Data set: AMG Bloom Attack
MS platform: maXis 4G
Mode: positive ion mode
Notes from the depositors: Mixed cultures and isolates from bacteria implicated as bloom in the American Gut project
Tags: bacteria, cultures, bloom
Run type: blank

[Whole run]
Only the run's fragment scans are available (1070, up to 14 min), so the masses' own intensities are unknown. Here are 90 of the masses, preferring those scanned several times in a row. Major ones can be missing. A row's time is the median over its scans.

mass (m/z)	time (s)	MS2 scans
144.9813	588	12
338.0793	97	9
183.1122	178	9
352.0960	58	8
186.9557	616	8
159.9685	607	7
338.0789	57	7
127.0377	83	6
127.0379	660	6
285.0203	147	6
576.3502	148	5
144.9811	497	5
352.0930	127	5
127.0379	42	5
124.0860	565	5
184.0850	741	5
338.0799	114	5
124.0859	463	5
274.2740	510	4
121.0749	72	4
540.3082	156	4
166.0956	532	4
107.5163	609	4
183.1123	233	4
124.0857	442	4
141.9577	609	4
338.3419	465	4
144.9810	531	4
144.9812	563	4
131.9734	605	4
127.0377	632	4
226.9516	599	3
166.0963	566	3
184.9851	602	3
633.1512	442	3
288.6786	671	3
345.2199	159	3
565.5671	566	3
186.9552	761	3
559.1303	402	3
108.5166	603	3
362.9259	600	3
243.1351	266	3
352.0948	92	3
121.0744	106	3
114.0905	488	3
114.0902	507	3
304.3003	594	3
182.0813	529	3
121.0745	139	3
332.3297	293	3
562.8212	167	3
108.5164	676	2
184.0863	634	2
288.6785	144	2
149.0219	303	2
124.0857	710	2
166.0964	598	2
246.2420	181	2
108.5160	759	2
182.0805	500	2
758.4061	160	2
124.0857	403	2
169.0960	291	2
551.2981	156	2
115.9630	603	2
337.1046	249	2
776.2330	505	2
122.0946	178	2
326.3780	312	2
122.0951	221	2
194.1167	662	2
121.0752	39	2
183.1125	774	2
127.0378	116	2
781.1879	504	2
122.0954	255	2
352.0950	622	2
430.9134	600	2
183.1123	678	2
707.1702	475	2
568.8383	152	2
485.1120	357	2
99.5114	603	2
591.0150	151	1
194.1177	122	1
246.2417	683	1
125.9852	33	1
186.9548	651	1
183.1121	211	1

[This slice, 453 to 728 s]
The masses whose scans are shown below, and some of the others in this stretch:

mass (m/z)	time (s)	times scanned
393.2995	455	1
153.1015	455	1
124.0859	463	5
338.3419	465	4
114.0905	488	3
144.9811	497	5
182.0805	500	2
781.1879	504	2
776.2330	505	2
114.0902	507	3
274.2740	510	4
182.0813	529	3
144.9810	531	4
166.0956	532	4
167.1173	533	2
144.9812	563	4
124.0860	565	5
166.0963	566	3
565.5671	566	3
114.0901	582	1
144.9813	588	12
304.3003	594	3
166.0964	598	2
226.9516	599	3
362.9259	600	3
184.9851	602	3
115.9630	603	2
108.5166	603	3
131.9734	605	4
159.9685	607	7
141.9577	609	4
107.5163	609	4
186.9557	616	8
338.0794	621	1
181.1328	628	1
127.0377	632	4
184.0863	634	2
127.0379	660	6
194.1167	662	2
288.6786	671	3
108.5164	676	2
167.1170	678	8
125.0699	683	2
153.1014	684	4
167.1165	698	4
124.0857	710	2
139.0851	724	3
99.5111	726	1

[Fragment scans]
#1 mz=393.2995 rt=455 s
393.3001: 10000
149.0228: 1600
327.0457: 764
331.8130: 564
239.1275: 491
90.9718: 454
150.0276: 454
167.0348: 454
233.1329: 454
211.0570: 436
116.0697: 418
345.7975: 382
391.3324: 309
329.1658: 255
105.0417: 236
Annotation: Tentative composition C22H42NaO4+. A better scan would help confirm this.

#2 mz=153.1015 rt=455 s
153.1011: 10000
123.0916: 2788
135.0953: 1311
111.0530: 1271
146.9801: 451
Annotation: Likely formula C8H12N2O ([M+H]+, ion C8H13N2O+).

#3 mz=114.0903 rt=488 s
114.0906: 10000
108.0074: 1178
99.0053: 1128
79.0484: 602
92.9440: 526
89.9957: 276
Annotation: Tentative composition C6H12NO+. A better scan would help confirm this.

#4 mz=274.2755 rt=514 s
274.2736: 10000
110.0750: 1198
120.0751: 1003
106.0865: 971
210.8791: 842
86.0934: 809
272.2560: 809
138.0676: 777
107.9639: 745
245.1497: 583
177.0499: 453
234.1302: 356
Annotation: Ion formula C16H36NO2+; adduct and structure open. A better scan would help confirm this.

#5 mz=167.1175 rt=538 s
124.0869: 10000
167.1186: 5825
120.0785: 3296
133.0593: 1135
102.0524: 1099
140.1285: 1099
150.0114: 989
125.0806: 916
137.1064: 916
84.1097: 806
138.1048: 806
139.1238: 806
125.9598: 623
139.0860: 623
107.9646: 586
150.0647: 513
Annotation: Tentative composition C9H15N2O+. The call may need more than this one scan. Confidence 0.69.
Assigned peaks:
  137.1064 C8H13N2+ loss of CH2O
  139.0860 C7H11N2O+ loss of C2H4
  139.1238 C8H15N2+ loss of CO
  167.1186 precursor

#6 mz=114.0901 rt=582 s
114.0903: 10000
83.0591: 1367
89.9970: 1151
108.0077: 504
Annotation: Tentative composition C6H12NO+. A better scan would help confirm this.

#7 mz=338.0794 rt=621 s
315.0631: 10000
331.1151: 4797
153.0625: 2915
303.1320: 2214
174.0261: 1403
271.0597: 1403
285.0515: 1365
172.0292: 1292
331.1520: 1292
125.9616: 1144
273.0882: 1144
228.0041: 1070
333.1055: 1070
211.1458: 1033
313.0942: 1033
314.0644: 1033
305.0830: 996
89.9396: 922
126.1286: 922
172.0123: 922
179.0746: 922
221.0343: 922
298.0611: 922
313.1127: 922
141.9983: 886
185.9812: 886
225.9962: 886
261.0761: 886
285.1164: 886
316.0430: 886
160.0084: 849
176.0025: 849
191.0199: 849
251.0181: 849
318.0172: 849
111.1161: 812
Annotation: By mass alone: 126.1286 C8H16N+, 111.1161 C8H15+.

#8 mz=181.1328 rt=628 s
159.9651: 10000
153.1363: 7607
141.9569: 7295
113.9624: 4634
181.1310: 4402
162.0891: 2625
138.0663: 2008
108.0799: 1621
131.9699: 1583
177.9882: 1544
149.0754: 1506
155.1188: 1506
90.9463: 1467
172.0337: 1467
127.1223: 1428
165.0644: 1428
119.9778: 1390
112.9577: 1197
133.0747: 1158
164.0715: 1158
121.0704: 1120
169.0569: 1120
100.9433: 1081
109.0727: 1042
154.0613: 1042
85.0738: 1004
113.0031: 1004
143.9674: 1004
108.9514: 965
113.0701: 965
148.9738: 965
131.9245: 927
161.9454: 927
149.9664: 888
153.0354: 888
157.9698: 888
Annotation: Neutral losses: CO to 153.1363. By mass alone: 155.1188 C8H15N2O+, 127.1223 C7H15N2+.

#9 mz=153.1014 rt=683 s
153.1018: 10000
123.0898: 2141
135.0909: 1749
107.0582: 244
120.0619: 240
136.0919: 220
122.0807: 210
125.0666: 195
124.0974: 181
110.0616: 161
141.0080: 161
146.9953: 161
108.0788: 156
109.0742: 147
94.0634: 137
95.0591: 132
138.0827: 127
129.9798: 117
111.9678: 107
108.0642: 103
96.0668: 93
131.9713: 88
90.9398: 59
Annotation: Likely formula C8H12N2O ([M+H]+, ion C8H13N2O+). A better scan would help confirm this. Confidence 0.80.
Assigned peaks:
  94.0634 C6H8N+ loss of C2H5NO
  95.0591 C5H7N2+ loss of C3H6O
  108.0788 C7H10N+ loss of CH3NO
  109.0742 C6H9N2+ loss of C2H4O
  123.0898 C7H11N2+ loss of CH2O
  135.0909 C8H11N2+ loss of H2O
  153.1018 precursor

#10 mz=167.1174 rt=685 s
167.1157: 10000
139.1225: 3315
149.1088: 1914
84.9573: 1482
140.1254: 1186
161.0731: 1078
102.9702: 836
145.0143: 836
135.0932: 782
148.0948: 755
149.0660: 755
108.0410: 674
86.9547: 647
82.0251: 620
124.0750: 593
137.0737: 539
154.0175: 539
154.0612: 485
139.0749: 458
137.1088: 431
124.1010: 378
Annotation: Tentative composition C9H15N2O+. A better scan would help confirm this.

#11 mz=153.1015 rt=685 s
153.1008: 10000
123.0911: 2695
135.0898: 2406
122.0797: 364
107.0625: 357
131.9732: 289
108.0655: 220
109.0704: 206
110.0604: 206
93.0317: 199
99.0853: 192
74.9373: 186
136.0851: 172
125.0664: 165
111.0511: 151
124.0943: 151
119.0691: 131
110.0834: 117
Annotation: Likely formula C8H12N2O ([M+H]+, ion C8H13N2O+). A better scan would help confirm this. Confidence 0.84.
Chance of each structure for C8H12N2O [M+H]+:
  CCc1cnc(CCO)cn1 (in silico): 0.06
  CCc1cncc(CCO)n1 (in silico): 0.04
  Cc1cnc(CCO)c(C)n1 (in silico): 0.03
  other: 0.87
Assigned peaks:
  93.0317 C6H5O+ loss of C2H8N2
  110.0604 C6H8NO+ loss of C2H5N
  123.0911 C7H11N2+ loss of CH2O
  135.0898 C8H11N2+ loss of H2O
  153.1008 precursor

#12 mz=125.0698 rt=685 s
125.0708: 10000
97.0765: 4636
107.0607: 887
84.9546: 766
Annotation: Likely formula C6H8N2O ([M+H]+, ion C6H9N2O+). Confidence 0.85.
Assigned peaks:
  97.0765 C5H9N2+ loss of CO
  107.0607 C6H7N2+ loss of H2O
  125.0708 precursor

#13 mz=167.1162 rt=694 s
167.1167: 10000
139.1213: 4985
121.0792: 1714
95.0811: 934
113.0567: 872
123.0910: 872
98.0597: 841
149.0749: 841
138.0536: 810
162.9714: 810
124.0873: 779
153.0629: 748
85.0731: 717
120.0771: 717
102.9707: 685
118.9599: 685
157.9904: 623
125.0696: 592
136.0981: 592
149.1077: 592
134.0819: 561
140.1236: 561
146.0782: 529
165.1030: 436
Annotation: Tentative composition C9H15N2O+. A better scan would help confirm this.

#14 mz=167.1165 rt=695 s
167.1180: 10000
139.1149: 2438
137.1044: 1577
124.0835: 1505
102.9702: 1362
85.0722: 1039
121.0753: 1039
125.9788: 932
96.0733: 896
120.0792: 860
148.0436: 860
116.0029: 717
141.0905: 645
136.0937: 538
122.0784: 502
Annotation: Tentative composition C9H15N2O+. A better scan would help confirm this.

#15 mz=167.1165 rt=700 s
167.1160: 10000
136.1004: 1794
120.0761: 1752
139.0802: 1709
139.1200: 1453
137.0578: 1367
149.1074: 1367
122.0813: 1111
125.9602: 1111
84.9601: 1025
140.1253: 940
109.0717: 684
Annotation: Tentative composition C9H15N2O+. A better scan would help confirm this.

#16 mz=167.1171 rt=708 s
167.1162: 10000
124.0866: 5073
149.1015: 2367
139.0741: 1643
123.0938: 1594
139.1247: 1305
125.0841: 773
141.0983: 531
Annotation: Tentative composition C9H15N2O+. A better scan would help confirm this.

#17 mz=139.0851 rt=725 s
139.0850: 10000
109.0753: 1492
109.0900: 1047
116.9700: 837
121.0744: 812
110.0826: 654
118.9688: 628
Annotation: Likely formula C7H10N2O ([M+H]+, ion C7H11N2O+). A better scan would help confirm this. Confidence 0.82.
Chance of each structure for C7H10N2O [M+H]+:
  (3-amino-5-methyl-4-pyridinyl)methanol, Cc1cncc(N)c1CO: 0.22
  3-(2-methyl-1H-imidazol-5-yl)prop-2-en-1-ol, Cc1ncc(C=CCO)[nH]1: 0.07
  [2-(1H-imidazol-2-yl)cyclopropyl]methanol, OCC1CC1c1ncc[nH]1: 0.03
  other: 0.68
Assigned peaks:
  109.0753 C6H9N2+ loss of CH2O
  121.0744 C7H9N2+ loss of H2O
  139.0850 precursor

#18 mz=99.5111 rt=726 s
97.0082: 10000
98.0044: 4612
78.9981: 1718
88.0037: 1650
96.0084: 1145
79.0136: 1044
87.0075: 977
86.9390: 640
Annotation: Unknown.

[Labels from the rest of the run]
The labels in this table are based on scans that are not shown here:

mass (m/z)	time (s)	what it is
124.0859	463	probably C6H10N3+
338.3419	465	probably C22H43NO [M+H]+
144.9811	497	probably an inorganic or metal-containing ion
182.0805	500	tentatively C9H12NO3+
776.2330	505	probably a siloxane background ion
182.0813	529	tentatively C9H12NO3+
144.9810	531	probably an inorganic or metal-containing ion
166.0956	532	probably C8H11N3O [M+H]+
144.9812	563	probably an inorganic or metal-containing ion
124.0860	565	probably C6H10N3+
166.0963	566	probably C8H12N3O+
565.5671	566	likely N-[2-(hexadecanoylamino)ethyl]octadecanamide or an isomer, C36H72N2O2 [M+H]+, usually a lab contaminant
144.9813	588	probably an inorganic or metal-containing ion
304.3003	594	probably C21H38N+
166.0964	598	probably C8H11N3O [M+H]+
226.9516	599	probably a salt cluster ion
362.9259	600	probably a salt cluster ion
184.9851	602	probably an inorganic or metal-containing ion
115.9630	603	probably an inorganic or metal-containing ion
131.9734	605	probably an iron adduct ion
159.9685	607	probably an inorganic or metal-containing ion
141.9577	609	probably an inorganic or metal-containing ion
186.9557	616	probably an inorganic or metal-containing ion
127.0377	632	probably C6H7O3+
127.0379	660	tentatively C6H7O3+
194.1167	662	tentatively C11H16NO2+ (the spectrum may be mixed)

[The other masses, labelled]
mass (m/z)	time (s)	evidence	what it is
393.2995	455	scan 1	tentatively C22H42NaO4+
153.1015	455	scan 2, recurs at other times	probably C8H12N2O [M+H]+ (perhaps background, or a peak's tail)
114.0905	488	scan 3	tentatively C6H12NO+
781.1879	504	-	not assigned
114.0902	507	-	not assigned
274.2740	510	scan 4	probably C16H36NO2+
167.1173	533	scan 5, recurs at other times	tentatively C9H15N2O+ (perhaps background, or a peak's tail)
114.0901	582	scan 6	tentatively C6H12NO+
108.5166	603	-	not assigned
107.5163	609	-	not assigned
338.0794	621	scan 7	not assigned
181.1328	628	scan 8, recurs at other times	not assigned (perhaps background, or a peak's tail)
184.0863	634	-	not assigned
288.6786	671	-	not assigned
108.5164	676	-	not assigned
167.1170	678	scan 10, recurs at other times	tentatively C9H15N2O+ (perhaps background, or a peak's tail)
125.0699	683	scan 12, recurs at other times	probably C6H8N2O [M+H]+ (perhaps background, or a peak's tail)
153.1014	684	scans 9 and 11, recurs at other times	probably C8H12N2O [M+H]+ (perhaps background, or a peak's tail)
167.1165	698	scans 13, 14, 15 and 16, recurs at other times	tentatively C9H15N2O+ (perhaps background, or a peak's tail)
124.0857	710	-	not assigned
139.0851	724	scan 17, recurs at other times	probably C7H10N2O [M+H]+ (perhaps background, or a peak's tail)
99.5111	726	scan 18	not assigned